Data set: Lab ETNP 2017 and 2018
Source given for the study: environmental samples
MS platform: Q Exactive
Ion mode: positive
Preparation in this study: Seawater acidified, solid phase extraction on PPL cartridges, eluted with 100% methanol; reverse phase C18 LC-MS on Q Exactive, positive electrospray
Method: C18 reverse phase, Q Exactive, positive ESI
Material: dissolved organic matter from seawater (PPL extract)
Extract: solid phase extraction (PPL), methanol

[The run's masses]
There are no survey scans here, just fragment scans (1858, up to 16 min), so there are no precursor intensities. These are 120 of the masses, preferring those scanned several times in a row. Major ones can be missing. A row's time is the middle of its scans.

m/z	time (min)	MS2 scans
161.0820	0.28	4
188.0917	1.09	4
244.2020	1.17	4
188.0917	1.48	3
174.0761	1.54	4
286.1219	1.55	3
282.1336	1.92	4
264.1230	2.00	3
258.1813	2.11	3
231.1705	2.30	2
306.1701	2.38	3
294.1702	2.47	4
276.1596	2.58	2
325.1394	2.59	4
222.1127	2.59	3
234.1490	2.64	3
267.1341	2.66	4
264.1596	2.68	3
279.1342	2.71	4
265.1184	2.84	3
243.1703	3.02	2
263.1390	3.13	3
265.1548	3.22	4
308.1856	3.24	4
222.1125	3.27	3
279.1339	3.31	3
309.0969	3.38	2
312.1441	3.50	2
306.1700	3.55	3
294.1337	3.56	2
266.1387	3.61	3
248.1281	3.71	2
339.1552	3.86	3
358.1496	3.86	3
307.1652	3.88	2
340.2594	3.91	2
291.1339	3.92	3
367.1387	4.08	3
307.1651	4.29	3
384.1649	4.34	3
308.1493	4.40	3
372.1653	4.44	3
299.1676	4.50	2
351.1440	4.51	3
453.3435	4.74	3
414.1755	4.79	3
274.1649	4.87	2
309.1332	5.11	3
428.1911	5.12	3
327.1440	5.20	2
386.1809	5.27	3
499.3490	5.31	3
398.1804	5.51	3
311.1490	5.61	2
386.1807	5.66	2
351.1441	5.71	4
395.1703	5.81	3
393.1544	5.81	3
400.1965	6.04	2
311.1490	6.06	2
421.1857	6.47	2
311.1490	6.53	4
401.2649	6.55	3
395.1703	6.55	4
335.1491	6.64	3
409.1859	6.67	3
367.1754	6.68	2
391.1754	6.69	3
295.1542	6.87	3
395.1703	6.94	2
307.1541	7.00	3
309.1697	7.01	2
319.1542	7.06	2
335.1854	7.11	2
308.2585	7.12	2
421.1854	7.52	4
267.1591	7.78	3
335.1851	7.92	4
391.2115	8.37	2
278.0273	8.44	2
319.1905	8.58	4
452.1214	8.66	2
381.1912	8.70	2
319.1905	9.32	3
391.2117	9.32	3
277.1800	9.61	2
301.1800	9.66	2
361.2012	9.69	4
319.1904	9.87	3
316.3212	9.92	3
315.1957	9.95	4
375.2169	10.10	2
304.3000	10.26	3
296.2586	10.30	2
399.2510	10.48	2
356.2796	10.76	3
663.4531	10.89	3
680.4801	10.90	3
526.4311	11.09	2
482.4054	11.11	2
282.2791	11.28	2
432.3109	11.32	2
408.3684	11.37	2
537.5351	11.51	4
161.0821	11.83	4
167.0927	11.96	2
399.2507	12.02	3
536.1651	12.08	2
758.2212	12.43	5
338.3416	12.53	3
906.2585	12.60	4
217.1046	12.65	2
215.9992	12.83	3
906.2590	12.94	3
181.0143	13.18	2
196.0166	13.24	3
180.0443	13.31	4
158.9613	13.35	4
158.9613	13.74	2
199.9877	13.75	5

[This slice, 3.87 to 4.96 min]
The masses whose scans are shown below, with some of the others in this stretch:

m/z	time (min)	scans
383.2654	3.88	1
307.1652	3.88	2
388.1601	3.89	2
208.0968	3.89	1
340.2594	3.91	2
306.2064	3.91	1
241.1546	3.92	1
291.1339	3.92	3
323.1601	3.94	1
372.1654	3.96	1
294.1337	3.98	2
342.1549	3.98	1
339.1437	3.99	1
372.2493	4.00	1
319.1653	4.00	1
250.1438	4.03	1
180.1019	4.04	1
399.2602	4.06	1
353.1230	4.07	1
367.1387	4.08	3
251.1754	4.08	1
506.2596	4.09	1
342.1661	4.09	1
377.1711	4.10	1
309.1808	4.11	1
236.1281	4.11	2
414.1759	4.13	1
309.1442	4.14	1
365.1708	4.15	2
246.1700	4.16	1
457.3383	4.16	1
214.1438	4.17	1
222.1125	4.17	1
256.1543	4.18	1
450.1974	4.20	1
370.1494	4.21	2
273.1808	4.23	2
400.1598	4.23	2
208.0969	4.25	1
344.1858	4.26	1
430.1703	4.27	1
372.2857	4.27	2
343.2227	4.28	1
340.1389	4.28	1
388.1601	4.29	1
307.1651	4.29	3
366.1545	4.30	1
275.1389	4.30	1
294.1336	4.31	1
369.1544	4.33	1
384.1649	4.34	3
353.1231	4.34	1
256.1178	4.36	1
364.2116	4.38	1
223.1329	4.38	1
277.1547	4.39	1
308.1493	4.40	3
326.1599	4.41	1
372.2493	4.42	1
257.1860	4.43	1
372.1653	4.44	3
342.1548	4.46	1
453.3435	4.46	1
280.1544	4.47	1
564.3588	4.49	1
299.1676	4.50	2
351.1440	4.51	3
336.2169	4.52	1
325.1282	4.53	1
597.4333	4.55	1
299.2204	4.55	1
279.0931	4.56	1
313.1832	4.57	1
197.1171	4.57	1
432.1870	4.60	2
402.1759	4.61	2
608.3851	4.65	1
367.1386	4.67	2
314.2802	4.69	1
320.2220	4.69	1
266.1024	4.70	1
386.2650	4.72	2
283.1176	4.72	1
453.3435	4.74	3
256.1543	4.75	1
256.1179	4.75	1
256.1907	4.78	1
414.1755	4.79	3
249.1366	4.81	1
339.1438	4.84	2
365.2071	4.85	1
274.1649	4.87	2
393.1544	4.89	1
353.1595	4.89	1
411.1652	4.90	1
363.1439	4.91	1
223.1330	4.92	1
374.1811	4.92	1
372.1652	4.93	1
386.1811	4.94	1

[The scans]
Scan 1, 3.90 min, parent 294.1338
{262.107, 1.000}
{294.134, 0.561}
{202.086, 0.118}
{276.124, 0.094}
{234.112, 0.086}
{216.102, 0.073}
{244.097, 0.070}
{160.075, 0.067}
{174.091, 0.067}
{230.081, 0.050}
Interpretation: The ion is C15H20NO5+. Confidence 1.00.
Annotated peaks:
- 160.075: C10H10NO+ (C5H10O4 lost)
- 174.091: C11H12NO+ (C4H8O4 lost)
- 202.086: C12H12NO2+ (C3H8O3 lost)
- 216.102: C13H14NO2+ (C2H6O3 lost)
- 230.081: C13H12NO3+
- 234.112: C13H16NO3+ (C2H4O2 lost)
- 244.097: C14H14NO3+
- 262.107: C14H16NO4+ (CH4O lost)
- 276.124: C15H18NO4+ (H2O lost)
- 294.134: C15H20NO5+ (precursor)

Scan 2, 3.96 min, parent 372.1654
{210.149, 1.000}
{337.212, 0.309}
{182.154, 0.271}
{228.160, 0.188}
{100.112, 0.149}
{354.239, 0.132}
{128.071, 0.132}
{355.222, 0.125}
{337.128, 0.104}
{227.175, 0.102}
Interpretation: The ion is C17H26NO8+. Confidence 1.00.
Annotated peaks:
- 182.154: C11H20NO+ (C6H6O7 lost)
- 210.149: C12H20NO2+ (C5H6O6 lost)
- 228.160: C12H22NO3+ (C5H4O5 lost)
- 337.128: C17H21O7+ (H2O + NH3 lost)

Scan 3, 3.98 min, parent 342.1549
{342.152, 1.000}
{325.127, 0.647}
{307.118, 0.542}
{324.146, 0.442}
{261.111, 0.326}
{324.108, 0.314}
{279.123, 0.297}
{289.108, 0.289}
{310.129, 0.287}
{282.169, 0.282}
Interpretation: Losses from the precursor: CH4O to 310.129, H2O + NH3 to 307.118.

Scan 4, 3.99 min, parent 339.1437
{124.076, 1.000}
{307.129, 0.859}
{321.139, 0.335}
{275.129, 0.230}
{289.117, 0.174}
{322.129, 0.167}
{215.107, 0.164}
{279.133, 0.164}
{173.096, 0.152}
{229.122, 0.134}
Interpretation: Low-mass fragments fit 124.076 C7H10NO+.

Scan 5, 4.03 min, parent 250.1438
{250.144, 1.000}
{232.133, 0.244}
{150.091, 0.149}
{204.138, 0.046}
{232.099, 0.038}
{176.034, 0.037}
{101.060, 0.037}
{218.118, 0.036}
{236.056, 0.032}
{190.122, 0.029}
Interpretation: The ion is C14H20NO3+. Confidence 1.00.
Annotated peaks:
- 101.060: C5H9O2+ (C9H11NO lost)
- 150.091: C9H12NO+ (C5H8O2 lost)
- 190.122: C12H16NO+ (C2H4O2 lost)
- 204.138: C13H18NO+ (CH2O2 lost)
- 218.118: C13H16NO2+ (CH4O lost)
- 232.133: C14H18NO2+ (H2O lost)
- 250.144: C14H20NO3+ (precursor)

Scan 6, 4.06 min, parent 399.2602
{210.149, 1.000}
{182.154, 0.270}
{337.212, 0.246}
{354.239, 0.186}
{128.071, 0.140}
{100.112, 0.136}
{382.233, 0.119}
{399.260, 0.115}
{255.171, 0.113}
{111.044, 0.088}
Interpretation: C19H35N4O5+; most likely C19H34N4O5 as [M+H]+. No structure assigned. Confidence 0.88. Class: Carboxylic acids and derivatives.
Annotated peaks:
- 100.112: C6H14N+
- 111.044: C6H7O2+
- 128.071: C6H10NO2+
- 182.154: C11H20NO+
- 210.149: C12H20NO2+ (C7H15N3O3 lost)
- 255.171: C13H23N2O3+ (C6H12N2O2 lost)
- 337.212: C18H29N2O4+ (CH6N2O lost)
- 354.239: C18H32N3O4+ (CH3NO lost)
- 382.233: C19H32N3O5+ (NH3 lost)
- 399.260: C19H35N4O5+ (precursor)

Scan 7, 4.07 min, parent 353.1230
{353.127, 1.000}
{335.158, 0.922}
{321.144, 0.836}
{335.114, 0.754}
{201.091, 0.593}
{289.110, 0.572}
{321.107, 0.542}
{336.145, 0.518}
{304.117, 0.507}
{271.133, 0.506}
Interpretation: Best ion formula, uncertain: C17H21O8+. Confidence 0.51.
Annotated peaks:
- 201.091: C13H13O2+ (C4H8O6 lost)
- 335.114: C17H19O7+ (H2O lost)
- 353.127: C17H21O8+ (precursor)

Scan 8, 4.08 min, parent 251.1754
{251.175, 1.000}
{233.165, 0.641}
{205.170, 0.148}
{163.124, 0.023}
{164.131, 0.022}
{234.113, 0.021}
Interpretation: C14H23N2O2+; most likely C14H22N2O2 as [M+H]+. No structure assigned. Confidence 0.95.
Annotated peaks:
- 205.170: C13H21N2+ (CH2O2 lost)
- 233.165: C14H21N2O+ (H2O lost)
- 251.175: C14H23N2O2+ (precursor)

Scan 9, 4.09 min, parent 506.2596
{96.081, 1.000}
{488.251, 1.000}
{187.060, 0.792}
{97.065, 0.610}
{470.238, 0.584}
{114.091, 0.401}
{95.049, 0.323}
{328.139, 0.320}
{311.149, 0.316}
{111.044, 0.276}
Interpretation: C23H40NO11+; most likely C23H39NO11 as [M+H]+. No structure assigned. Confidence 0.98.
Annotated peaks:
- 95.049: C6H7O+
- 96.081: C6H10N+
- 97.065: C6H9O+
- 111.044: C6H7O2+
- 114.091: C6H12NO+
- 187.060: C8H11O5+
- 311.149: C16H23O6+ (C7H17NO5 lost)
- 328.139: C15H22NO7+ (C8H18O4 lost)
- 470.238: C23H36NO9+ (2 H2O lost)
- 488.251: C23H38NO10+ (H2O lost)

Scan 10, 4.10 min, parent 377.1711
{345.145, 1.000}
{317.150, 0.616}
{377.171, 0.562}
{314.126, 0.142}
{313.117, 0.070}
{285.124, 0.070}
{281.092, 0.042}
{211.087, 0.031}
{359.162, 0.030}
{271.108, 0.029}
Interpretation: C19H25N2O6+; most likely C19H24N2O6 as [M+H]+. No structure assigned. Confidence 0.97.
Annotated peaks:
- 281.092: C16H13N2O3+
- 285.124: C16H17N2O3+ (C3H8O3 lost)
- 314.126: C17H18N2O4+•
- 317.150: C17H21N2O4+ (C2H4O2 lost)
- 345.145: C18H21N2O5+ (CH4O lost)
- 377.171: C19H25N2O6+ (precursor)

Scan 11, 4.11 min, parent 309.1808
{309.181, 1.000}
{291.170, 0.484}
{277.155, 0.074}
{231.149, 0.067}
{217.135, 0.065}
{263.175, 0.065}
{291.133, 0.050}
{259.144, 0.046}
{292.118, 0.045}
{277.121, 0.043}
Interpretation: Best ion formula, uncertain: C16H25N2O4+. Confidence 0.84.
Annotated peaks:
- 231.149: C14H19N2O+ (C2H6O3 lost)
- 259.144: C15H19N2O2+
- 263.175: C15H23N2O2+ (CH2O2 lost)
- 277.155: C15H21N2O3+ (CH4O lost)
- 291.170: C16H23N2O3+ (H2O lost)
- 309.181: C16H25N2O4+ (precursor)

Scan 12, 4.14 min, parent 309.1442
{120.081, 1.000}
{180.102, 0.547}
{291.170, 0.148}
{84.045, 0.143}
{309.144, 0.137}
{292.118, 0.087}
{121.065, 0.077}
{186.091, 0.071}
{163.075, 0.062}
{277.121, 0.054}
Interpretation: C15H21N2O5+; most likely C15H20N2O5 as [M+H]+. No structure assigned. Confidence 0.97.
Annotated peaks:
- 84.045: C4H6NO+
- 120.081: C8H10N+ (C7H11NO5 lost)
- 121.065: C8H9O+ (C7H12N2O4 lost)
- 163.075: C10H11O2+ (C5H10N2O3 lost)
- 180.102: C10H14NO2+ (C5H7NO3 lost)
- 186.091: C12H12NO+ (C3H9NO4 lost)
- 292.118: C15H18NO5+ (NH3 lost)
- 309.144: C15H21N2O5+ (precursor)
Structure candidates for C15H20N2O5 [M+H]+, most likely first:
- COC(=O)C(Cc1ccccc1)NC(=O)CCC(N)C(=O)O (in silico) (0.23)
- not listed (0.77)

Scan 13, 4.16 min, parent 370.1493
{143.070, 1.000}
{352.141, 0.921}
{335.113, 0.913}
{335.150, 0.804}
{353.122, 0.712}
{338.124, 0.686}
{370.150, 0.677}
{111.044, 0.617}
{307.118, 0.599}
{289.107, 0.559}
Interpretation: The ion is C17H24NO8+. Confidence 0.99.
Annotated peaks:
- 111.044: C6H7O2+
- 143.070: C7H11O3+
- 289.107: C16H17O5+
- 307.118: C16H19O6+ (CH5NO2 lost)
- 335.113: C17H19O7+ (H2O + NH3 lost)
- 338.124: C16H20NO7+ (CH4O lost)
- 370.150: C17H24NO8+ (precursor)

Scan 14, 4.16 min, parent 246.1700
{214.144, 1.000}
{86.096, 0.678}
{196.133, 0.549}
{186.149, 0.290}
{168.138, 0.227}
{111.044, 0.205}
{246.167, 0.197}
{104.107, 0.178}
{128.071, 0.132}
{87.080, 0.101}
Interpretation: The ion is C12H24NO4+. Confidence 1.00.
Annotated peaks:
- 86.096: C5H12N+ (C7H12O4 lost)
- 87.080: C5H11O+ (C7H13NO3 lost)
- 104.107: C5H14NO+ (C7H10O3 lost)
- 111.044: C6H7O2+
- 128.071: C6H10NO2+ (C6H14O2 lost)
- 168.138: C10H18NO+ (C2H6O3 lost)
- 186.149: C10H20NO2+ (C2H4O2 lost)
- 196.133: C11H18NO2+
- 214.144: C11H20NO3+ (CH4O lost)

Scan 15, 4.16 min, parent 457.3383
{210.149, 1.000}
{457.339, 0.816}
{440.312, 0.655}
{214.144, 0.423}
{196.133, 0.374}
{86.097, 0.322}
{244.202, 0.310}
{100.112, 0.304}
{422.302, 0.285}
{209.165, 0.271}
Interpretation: C23H45N4O5+; most likely C23H44N4O5 as [M+H]+. No structure assigned. Confidence 0.87.
Annotated peaks:
- 86.097: C5H12N+
- 100.112: C6H14N+
- 196.133: C11H18NO2+
- 209.165: C12H21N2O+
- 210.149: C12H20NO2+
- 214.144: C11H20NO3+
- 244.202: C12H26N3O2+
- 422.302: C23H40N3O4+ (H2O + NH3 lost)
- 440.312: C23H42N3O5+ (NH3 lost)
- 457.339: C23H45N4O5+ (precursor)

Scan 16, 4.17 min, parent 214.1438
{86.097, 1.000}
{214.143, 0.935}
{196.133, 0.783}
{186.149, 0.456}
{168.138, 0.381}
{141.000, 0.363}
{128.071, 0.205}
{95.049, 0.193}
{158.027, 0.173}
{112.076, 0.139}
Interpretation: The ion is C11H20NO3+. Confidence 1.00.
Annotated peaks:
- 86.097: C5H12N+ (C6H8O3 lost)
- 95.049: C6H7O+ (C5H13NO2 lost)
- 112.076: C6H10NO+ (C5H10O2 lost)
- 128.071: C6H10NO2+ (C5H10O lost)
- 168.138: C10H18NO+ (CH2O2 lost)
- 186.149: C10H20NO2+ (CO lost)
- 196.133: C11H18NO2+ (H2O lost)
- 214.143: C11H20NO3+ (precursor)

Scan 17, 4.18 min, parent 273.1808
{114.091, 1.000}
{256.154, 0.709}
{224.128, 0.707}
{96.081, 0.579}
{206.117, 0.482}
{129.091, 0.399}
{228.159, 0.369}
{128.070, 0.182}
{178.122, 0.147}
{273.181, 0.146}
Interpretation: The ion is C13H25N2O4+. Confidence 1.00. Class: Fatty Acyls.
Annotated peaks:
- 96.081: C6H10N+ (C7H15NO4 lost)
- 114.091: C6H12NO+ (C7H13NO3 lost)
- 128.070: C6H10NO2+ (C7H15NO2 lost)
- 129.091: C7H13O2+ (C6H12N2O2 lost)
- 178.122: C11H16NO+
- 206.117: C12H16NO2+
- 224.128: C12H18NO3+
- 228.159: C12H22NO3+ (CH3NO lost)
- 256.154: C13H22NO4+ (NH3 lost)
- 273.181: C13H25N2O4+ (precursor)

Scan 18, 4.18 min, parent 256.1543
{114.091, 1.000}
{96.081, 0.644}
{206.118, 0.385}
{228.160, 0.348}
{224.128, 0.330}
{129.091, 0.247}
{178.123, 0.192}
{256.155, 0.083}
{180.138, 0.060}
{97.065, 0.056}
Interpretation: The ion is C13H22NO4+. Confidence 1.00.
Annotated peaks:
- 96.081: C6H10N+ (C7H12O4 lost)
- 97.065: C6H9O+ (C7H13NO3 lost)
- 114.091: C6H12NO+ (C7H10O3 lost)
- 129.091: C7H13O2+ (C6H9NO2 lost)
- 178.123: C11H16NO+ (C2H6O3 lost)
- 180.138: C11H18NO+ (C2H4O3 lost)
- 206.118: C12H16NO2+
- 224.128: C12H18NO3+ (CH4O lost)
- 228.160: C12H22NO3+ (CO lost)
- 256.155: C13H22NO4+ (precursor)

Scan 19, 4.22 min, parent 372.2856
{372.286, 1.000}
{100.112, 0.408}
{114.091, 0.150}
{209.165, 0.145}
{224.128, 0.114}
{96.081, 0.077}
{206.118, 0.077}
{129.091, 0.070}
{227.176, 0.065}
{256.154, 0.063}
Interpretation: C19H38N3O4+; most likely C19H37N3O4 as [M+H]+. No structure assigned. Confidence 0.99.
Annotated peaks:
- 96.081: C6H10N+
- 100.112: C6H14N+
- 114.091: C6H12NO+
- 129.091: C7H13O2+
- 209.165: C12H21N2O+ (C7H17NO3 lost)
- 227.176: C12H23N2O2+ (C7H15NO2 lost)
- 256.154: C13H22NO4+ (C6H16N2 lost)
- 372.286: C19H38N3O4+ (precursor)

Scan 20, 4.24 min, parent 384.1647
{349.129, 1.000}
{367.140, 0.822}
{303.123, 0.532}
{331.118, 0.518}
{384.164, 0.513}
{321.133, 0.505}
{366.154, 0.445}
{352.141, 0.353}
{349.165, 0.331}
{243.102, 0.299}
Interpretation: The ion is C18H26NO8+. Confidence 1.00.
Annotated peaks:
- 243.102: C15H15O3+
- 303.123: C17H19O5+
- 321.133: C17H21O6+ (CH5NO2 lost)
- 331.118: C18H19O6+ (2 H2O + NH3 lost)
- 349.129: C18H21O7+ (H2O + NH3 lost)
- 367.140: C18H23O8+ (NH3 lost)
- 384.164: C18H26NO8+ (precursor)

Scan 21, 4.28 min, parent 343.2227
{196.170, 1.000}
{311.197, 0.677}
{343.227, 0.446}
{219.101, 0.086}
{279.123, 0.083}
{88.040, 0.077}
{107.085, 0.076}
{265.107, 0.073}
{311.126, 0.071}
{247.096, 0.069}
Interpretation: Best ion formula, uncertain: C17H31N2O5+. This ion alone may not settle the call. Confidence 0.79.
Annotated peaks:
- 88.040: C3H6NO2+
- 107.085: C8H11+
- 196.170: C12H22NO+ (C5H9NO4 lost)
- 311.197: C16H27N2O4+ (CH4O lost)
- 343.227: C17H31N2O5+ (precursor)

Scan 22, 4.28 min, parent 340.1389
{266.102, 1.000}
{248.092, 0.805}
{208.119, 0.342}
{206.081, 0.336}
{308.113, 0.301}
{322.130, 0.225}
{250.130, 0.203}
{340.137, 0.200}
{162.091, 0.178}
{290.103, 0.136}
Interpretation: C16H22NO7+; most likely C16H21NO7 as [M+H]+. No structure assigned. Confidence 0.75.
Annotated peaks:
- 162.091: C10H12NO+ (C6H10O6 lost)
- 206.081: C11H12NO3+ (C5H10O4 lost)
- 208.119: C8H18NO5+ (C8H4O2 lost)
- 248.092: C13H14NO4+ (C3H8O3 lost)
- 266.102: C13H16NO5+ (C3H6O2 lost)
- 290.103: C15H16NO5+
- 308.113: C15H18NO6+ (CH4O lost)
- 322.130: C16H20NO6+ (H2O lost)
- 340.137: C16H22NO7+ (precursor)

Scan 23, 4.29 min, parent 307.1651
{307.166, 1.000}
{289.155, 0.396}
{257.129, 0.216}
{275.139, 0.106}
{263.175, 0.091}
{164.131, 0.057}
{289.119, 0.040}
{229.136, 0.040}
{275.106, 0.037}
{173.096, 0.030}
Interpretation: C16H23N2O4+; most likely C16H22N2O4 as [M+H]+. No structure assigned. Confidence 0.72.
Annotated peaks:
- 164.131: C10H16N2+•
- 173.096: C12H13O+ (C4H10N2O3 lost)
- 257.129: C15H17N2O2+
- 263.175: C15H23N2O2+ (CO2 lost)
- 275.139: C15H19N2O3+ (CH4O lost)
- 289.155: C16H21N2O3+ (H2O lost)
- 307.166: C16H23N2O4+ (precursor)

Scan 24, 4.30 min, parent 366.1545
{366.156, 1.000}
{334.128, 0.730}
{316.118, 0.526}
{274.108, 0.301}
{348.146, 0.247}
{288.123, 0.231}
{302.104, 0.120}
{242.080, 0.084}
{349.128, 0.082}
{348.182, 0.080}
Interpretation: C18H24NO7+; most likely C18H23NO7 as [M+H]+. No structure assigned. Confidence 0.88.
Annotated peaks:
- 274.108: C15H16NO4+ (C3H8O3 lost)
- 288.123: C16H18NO4+ (C2H6O3 lost)
- 316.118: C17H18NO5+
- 334.128: C17H20NO6+ (CH4O lost)
- 349.128: C18H21O7+ (NH3 lost)
- 366.156: C18H24NO7+ (precursor)

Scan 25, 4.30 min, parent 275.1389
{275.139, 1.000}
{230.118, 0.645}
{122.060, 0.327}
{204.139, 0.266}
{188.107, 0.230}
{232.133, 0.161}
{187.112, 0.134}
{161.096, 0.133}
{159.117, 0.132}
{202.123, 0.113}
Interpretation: The ion is C15H19N2O3+. Confidence 1.00.
Annotated peaks:
- 122.060: C7H8NO+ (C8H11NO2 lost)
- 159.117: C12H15+ (C3H4N2O3 lost)
- 161.096: C11H13O+ (C4H6N2O2 lost)
- 187.112: C13H15O+ (C2H4N2O2 lost)
- 188.107: C12H14NO+ (C3H5NO2 lost)
- 202.123: C13H16NO+ (C2H3NO2 lost)
- 204.139: C13H18NO+ (C2HNO2 lost)
- 230.118: C14H16NO2+ (CH3NO lost)
- 232.133: C14H18NO2+ (HNCO lost)
- 275.139: C15H19N2O3+ (precursor)

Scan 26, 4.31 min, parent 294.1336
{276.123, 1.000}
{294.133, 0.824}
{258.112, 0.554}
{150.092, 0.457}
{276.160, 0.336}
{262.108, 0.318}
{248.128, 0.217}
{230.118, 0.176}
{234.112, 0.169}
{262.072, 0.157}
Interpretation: C15H20NO5+; most likely C15H19NO5 as [M+H]+. No structure assigned. Confidence 0.73.
Annotated peaks:
- 150.092: C9H12NO+ (C6H8O4 lost)
- 230.118: C14H16NO2+ (CH2O2 + H2O lost)
- 234.112: C13H16NO3+ (C2H4O2 lost)
- 248.128: C14H18NO3+ (CH2O2 lost)
- 258.112: C15H16NO3+ (2 H2O lost)
- 262.108: C14H16NO4+ (CH4O lost)
- 276.123: C15H18NO4+ (H2O lost)
- 294.133: C15H20NO5+ (precursor)

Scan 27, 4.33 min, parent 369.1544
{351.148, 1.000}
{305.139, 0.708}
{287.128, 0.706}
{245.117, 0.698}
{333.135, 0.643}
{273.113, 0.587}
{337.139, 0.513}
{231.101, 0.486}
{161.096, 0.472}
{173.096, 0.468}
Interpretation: C18H25O8+; most likely C18H24O8 as [M+H]+. No structure assigned. Confidence 0.82.
Annotated peaks:
- 161.096: C11H13O+
- 173.096: C12H13O+ (C6H12O7 lost)
- 231.101: C14H15O3+ (C4H10O5 lost)
- 245.117: C15H17O3+ (C3H8O5 lost)
- 273.113: C16H17O4+
- 287.128: C17H19O4+
- 305.139: C17H21O5+ (CH2O2 + H2O lost)

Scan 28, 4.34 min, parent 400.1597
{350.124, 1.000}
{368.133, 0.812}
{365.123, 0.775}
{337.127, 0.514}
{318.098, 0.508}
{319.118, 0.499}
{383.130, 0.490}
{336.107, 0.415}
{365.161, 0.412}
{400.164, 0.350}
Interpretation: Best ion formula, uncertain: C18H26NO9+. Confidence 0.81.
Annotated peaks:
- 318.098: C16H16NO6+
- 319.118: C17H19O6+
- 336.107: C16H18NO7+
- 350.124: C17H20NO7+
- 365.123: C18H21O8+ (H2O + NH3 lost)
- 368.133: C17H22NO8+ (CH4O lost)
- 400.164: C18H26NO9+ (precursor)

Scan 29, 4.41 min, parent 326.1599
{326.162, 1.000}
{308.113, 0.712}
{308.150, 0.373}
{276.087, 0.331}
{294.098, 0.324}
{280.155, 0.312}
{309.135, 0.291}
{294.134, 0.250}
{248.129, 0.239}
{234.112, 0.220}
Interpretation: C16H24NO6+; most likely C16H23NO6 as [M+H]+. No structure assigned. Confidence 0.88.
Annotated peaks:
- 234.112: C13H16NO3+ (C3H8O3 lost)
- 248.129: C14H18NO3+ (C2H6O3 lost)
- 280.155: C15H22NO4+ (CH2O2 lost)
- 294.134: C15H20NO5+ (CH4O lost)
- 308.150: C16H22NO5+ (H2O lost)
- 326.162: C16H24NO6+ (precursor)

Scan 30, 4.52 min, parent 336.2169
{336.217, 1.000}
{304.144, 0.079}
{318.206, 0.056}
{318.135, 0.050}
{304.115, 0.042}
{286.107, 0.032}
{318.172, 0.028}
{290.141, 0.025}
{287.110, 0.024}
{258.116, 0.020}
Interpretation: The ion is C19H30NO4+. This scan alone may not settle the call.

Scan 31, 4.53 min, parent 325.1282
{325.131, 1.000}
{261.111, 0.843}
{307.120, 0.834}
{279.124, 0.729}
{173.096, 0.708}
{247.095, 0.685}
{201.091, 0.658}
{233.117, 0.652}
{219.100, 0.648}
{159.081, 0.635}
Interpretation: C16H21O7+; most likely C16H20O7 as [M+H]+. No structure assigned. Confidence 0.80.
Annotated peaks:
- 159.081: C11H11O+ (C5H10O6 lost)
- 173.096: C12H13O+ (C4H8O6 lost)
- 201.091: C13H13O2+ (C3H8O5 lost)
- 233.117: C14H17O3+ (C2H4O4 lost)
- 261.111: C15H17O4+ (CH2O2 + H2O lost)
- 325.131: C16H21O7+ (precursor)

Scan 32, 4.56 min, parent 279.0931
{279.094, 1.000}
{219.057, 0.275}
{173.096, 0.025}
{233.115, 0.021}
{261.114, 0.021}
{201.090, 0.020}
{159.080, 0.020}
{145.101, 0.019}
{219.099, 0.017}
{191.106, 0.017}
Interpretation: The ion is C18H16OP+. This scan alone may not settle the call.

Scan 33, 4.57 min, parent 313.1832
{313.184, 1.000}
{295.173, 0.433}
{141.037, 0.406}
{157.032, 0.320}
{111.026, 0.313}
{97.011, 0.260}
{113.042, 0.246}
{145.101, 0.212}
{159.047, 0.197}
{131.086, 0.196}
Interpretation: Best ion formula, uncertain: C17H29O3S+. This scan alone may not settle the call. Confidence 0.83.
Annotated peaks:
- 97.011: C5H5S+
- 111.026: C6H7S+
- 113.042: C6H9S+
- 131.086: C10H11+
- 141.037: C7H9OS+ (C10H20O2 lost)
- 145.101: C11H13+
- 157.032: C7H9O2S+ (C10H20O lost)
- 159.047: C7H11O2S+ (C10H18O lost)
- 295.173: C17H27O2S+ (H2O lost)
- 313.184: C17H29O3S+ (precursor)

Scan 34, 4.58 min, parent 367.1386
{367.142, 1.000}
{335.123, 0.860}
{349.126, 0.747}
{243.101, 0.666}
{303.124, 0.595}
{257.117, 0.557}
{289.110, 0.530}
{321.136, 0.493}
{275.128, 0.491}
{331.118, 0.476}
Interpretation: C18H23O8+; most likely C18H22O8 as [M+H]+. No structure assigned. Confidence 0.85.
Annotated peaks:
- 243.101: C15H15O3+ (C3H8O5 lost)
- 257.117: C16H17O3+ (C2H6O5 lost)
- 275.128: C16H19O4+ (C2H4O4 lost)
- 303.124: C17H19O5+ (CH2O2 + H2O lost)
- 331.118: C18H19O6+ (2 H2O lost)
- 367.142: C18H23O8+ (precursor)

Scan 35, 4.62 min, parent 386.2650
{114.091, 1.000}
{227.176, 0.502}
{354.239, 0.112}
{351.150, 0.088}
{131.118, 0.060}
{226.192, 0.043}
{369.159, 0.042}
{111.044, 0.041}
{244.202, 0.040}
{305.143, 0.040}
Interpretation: C19H36N3O5+; most likely C19H35N3O5 as [M+H]+. No structure assigned. Confidence 0.87.
Annotated peaks:
- 111.044: C6H7O2+
- 114.091: C6H12NO+
- 131.118: C6H15N2O+
- 226.192: C12H24N3O+ (C7H12O4 lost)
- 227.176: C12H23N2O2+ (C7H13NO3 lost)
- 244.202: C12H26N3O2+ (C7H10O3 lost)
- 354.239: C18H32N3O4+ (CH4O lost)

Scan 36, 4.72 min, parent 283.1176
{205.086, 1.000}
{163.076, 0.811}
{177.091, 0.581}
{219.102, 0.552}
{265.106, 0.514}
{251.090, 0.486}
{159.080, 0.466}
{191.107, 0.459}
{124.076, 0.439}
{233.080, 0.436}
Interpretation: C14H19O6+; most likely C14H18O6 as [M+H]+. No structure assigned. Confidence 0.86.
Annotated peaks:
- 159.080: C11H11O+ (C3H8O5 lost)
- 163.076: C10H11O2+ (C4H8O4 lost)
- 177.091: C11H13O2+ (C3H6O4 lost)
- 191.107: C12H15O2+ (C2H4O4 lost)
- 205.086: C12H13O3+ (C2H6O3 lost)
- 219.102: C13H15O3+ (CH2O2 + H2O lost)

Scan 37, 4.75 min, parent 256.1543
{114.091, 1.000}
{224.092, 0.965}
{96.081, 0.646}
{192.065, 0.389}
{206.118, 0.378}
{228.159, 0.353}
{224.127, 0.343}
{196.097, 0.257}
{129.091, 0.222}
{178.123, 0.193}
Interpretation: Best ion formula, uncertain: C13H22NO4+. Confidence 0.78.
Annotated peaks:
- 96.081: C6H10N+ (C7H12O4 lost)
- 114.091: C6H12NO+ (C7H10O3 lost)
- 129.091: C7H13O2+ (C6H9NO2 lost)
- 178.123: C11H16NO+ (C2H6O3 lost)
- 196.097: C10H14NO3+ (C3H8O lost)
- 206.118: C12H16NO2+
- 228.159: C12H22NO3+ (CO lost)

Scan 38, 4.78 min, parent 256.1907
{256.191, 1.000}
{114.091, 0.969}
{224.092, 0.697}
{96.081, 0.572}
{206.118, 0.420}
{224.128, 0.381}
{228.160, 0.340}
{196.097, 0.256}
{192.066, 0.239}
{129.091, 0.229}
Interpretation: Best ion formula, uncertain: C14H26NO3+. This scan alone may not settle the call. Confidence 0.80.
Annotated peaks:
- 96.081: C6H10N+ (C8H16O3 lost)
- 114.091: C6H12NO+ (C8H14O2 lost)
- 129.091: C7H13O2+ (C7H13NO lost)
- 228.160: C12H22NO3+ (C2H4 lost)
- 256.191: C14H26NO3+ (precursor)

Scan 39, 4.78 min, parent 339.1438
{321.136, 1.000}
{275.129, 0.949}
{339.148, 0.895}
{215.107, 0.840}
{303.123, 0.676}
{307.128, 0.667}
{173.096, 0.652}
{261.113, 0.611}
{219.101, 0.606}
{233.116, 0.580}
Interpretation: C17H23O7+; most likely C17H22O7 as [M+H]+. No structure assigned. Confidence 0.93.
Annotated peaks:
- 173.096: C12H13O+ (C5H10O6 lost)
- 215.107: C14H15O2+ (C3H8O5 lost)
- 219.101: C13H15O3+ (C4H8O4 lost)
- 233.116: C14H17O3+ (C3H6O4 lost)
- 261.113: C15H17O4+ (C2H6O3 lost)
- 275.129: C16H19O4+ (CH2O2 + H2O lost)
- 303.123: C17H19O5+ (2 H2O lost)

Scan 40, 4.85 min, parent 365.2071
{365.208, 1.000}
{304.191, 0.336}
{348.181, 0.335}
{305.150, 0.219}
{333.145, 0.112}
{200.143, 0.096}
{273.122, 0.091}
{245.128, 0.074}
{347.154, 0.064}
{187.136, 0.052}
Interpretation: The ion is C19H29N2O5+. This scan alone may not settle the call. Confidence 0.96.
Annotated peaks:
- 187.136: C13H17N+•
- 200.143: C14H18N+ (C5H11NO5 lost)
- 245.128: C14H17N2O2+ (C5H12O3 lost)
- 304.191: C18H26NO3+ (CH3NO2 lost)
- 305.150: C16H21N2O4+ (C3H8O lost)
- 348.181: C19H26NO5+ (NH3 lost)
- 365.208: C19H29N2O5+ (precursor)

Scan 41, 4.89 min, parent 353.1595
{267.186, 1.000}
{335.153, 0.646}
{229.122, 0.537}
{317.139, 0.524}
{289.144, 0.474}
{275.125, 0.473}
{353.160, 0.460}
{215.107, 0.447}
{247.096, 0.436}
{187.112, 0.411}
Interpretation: C18H25O7+; most likely C18H24O7 as [M+H]+. No structure assigned. Confidence 0.91.
Annotated peaks:
- 187.112: C13H15O+ (C5H10O6 lost)
- 215.107: C14H15O2+ (C4H10O5 lost)
- 229.122: C15H17O2+ (C3H8O5 lost)
- 247.096: C14H15O4+ (C4H10O3 lost)
- 289.144: C17H21O4+ (CH2O2 + H2O lost)
- 317.139: C18H21O5+ (2 H2O lost)
- 353.160: C18H25O7+ (precursor)

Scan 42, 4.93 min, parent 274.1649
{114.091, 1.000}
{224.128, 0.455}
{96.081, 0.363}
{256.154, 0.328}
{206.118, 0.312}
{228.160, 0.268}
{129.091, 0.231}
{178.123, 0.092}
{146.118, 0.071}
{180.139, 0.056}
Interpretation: [M+H]+ of C13H23NO5; best candidate, uncertain: 6-[(6-methoxy-6-oxohexyl)amino]-6-oxohexanoic acid, COC(=O)CCCCCNC(=O)CCCCC(=O)O. Confidence 0.67.
Annotated peaks:
- 96.081: C6H10N+ (C7H14O5 lost)
- 114.091: C6H12NO+ (C7H12O4 lost)
- 129.091: C7H13O2+ (C6H11NO3 lost)
- 146.118: C7H16NO2+ (C6H8O3 lost)
- 178.123: C11H16NO+
- 180.139: C11H18NO+ (C2H6O4 lost)
- 206.118: C12H16NO2+
- 224.128: C12H18NO3+
- 228.160: C12H22NO3+ (CH2O2 lost)
- 256.154: C13H22NO4+ (H2O lost)
Structure candidates for C13H23NO5 [M+H]+, most likely first:
- 6-[(6-methoxy-6-oxohexyl)amino]-6-oxohexanoic acid, COC(=O)CCCCCNC(=O)CCCCC(=O)O (0.67)
- not listed (0.33)

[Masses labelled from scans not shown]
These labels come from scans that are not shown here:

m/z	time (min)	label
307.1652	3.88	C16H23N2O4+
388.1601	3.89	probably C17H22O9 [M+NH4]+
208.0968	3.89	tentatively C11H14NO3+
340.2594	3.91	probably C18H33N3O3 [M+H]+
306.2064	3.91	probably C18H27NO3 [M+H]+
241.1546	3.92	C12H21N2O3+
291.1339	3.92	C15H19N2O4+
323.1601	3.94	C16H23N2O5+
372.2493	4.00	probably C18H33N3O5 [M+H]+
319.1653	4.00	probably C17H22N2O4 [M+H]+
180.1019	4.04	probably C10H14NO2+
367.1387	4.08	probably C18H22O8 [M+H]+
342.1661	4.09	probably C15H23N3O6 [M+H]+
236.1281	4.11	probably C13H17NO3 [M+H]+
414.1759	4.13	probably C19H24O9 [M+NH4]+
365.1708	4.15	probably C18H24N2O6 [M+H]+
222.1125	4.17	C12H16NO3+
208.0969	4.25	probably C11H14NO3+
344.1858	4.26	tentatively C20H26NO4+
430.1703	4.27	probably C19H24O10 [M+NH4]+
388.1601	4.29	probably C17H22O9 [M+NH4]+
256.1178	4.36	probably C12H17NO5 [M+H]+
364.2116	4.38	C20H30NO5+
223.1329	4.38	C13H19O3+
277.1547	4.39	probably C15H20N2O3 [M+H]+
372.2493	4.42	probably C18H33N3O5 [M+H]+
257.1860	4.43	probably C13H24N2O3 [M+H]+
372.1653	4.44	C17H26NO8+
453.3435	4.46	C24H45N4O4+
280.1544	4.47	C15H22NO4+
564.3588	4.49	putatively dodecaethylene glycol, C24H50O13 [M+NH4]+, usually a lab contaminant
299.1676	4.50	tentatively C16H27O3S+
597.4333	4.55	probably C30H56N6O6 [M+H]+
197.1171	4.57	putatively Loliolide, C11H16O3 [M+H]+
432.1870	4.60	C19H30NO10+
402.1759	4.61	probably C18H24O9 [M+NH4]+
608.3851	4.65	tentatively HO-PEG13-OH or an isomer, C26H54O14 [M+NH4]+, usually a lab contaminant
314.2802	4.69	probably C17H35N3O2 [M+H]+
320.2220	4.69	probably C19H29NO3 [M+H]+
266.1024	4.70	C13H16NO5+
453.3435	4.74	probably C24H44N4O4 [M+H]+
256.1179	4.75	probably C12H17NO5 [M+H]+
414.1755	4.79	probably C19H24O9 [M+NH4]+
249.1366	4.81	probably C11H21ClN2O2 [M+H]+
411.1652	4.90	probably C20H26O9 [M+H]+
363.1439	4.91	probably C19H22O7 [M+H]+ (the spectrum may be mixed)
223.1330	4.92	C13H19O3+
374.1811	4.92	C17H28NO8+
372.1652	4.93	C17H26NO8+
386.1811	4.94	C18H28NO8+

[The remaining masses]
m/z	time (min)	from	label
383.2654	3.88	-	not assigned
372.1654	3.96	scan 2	C17H26NO8+
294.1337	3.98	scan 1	C15H20NO5+
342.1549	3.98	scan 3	not assigned
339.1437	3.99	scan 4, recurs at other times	not assigned (perhaps background, or a peak's tail)
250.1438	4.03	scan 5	C14H20NO3+
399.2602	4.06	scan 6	probably C19H34N4O5 [M+H]+
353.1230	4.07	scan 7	tentatively C17H21O8+
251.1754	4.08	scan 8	probably C14H22N2O2 [M+H]+
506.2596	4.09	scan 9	probably C23H39NO11 [M+H]+
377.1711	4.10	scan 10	probably C19H24N2O6 [M+H]+
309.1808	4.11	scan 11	tentatively C16H25N2O4+
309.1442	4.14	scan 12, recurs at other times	probably C15H20N2O5 [M+H]+ (perhaps background, or a peak's tail)
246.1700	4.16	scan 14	C12H24NO4+
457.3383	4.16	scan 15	probably C23H44N4O5 [M+H]+
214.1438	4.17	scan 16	C11H20NO3+
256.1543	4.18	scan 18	C13H22NO4+
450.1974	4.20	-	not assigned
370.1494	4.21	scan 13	C17H24NO8+
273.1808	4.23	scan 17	C13H25N2O4+
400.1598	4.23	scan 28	tentatively C18H26NO9+
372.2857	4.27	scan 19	probably C19H37N3O4 [M+H]+
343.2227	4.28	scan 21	tentatively C17H31N2O5+
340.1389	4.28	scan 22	probably C16H21NO7 [M+H]+
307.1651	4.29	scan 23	probably C16H22N2O4 [M+H]+
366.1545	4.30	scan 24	probably C18H23NO7 [M+H]+
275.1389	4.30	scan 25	C15H19N2O3+
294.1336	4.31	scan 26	probably C15H19NO5 [M+H]+
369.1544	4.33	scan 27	probably C18H24O8 [M+H]+
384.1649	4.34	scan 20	C18H26NO8+
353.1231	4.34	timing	probably [M+H-H2O]+ of the molecule that gives 388.1601 (C17H22O9)
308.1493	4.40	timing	probably [M+H-H2O]+ of the molecule that gives 326.1599 (C16H23NO6)
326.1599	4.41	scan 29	probably C16H23NO6 [M+H]+
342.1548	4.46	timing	probably [M+NH4]+ of the molecule that gives 325.1282 (C16H20O7)
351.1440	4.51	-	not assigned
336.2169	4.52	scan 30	probably C19H30NO4+
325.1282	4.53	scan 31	probably C16H20O7 [M+H]+
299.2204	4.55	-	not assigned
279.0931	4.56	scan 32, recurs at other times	probably C18H16OP+ (perhaps background, or a peak's tail)
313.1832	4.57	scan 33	tentatively C17H29O3S+
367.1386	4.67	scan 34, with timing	probably [M+H-H2O]+ of the molecule that gives 402.1759 (C18H24O9)
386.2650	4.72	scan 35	probably C19H35N3O5 [M+H]+
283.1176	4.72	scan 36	probably C14H18O6 [M+H]+
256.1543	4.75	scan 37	tentatively C13H22NO4+
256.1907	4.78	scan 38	tentatively C14H26NO3+
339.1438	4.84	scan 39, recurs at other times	probably C17H22O7 [M+H]+ (perhaps background, or a peak's tail)
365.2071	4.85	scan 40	probably C19H29N2O5+
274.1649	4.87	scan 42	tentatively 6-[(6-methoxy-6-oxohexyl)amino]-6-oxohexanoic acid, C13H23NO5 [M+H]+, usually a lab contaminant
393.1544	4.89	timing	probably [M+H-H2O]+ of the molecule that gives 411.1652 (C20H26O9)
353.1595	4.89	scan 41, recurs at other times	probably C18H24O7 [M+H]+ (perhaps background, or a peak's tail)

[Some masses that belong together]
- At 4.29 min, 2 masses probably come from one molecule, C17H22O9: 388.1601 [M+NH4]+ and 353.1231 [M+H-H2O]+.
- At 4.41 min, 2 masses probably come from one molecule, C16H23NO6: 326.1599 [M+H]+ and 308.1493 [M+H-H2O]+.
- At 4.53 min, 2 masses probably come from one molecule, C16H20O7: 325.1282 [M+H]+ and 342.1548 [M+NH4]+.
- At 4.61 min, 2 masses probably come from one molecule, C18H24O9: 402.1759 [M+NH4]+ and 367.1386 [M+H-H2O]+.
- At 4.90 min, 2 masses probably come from one molecule, C20H26O9: 411.1652 [M+H]+ and 393.1544 [M+H-H2O]+.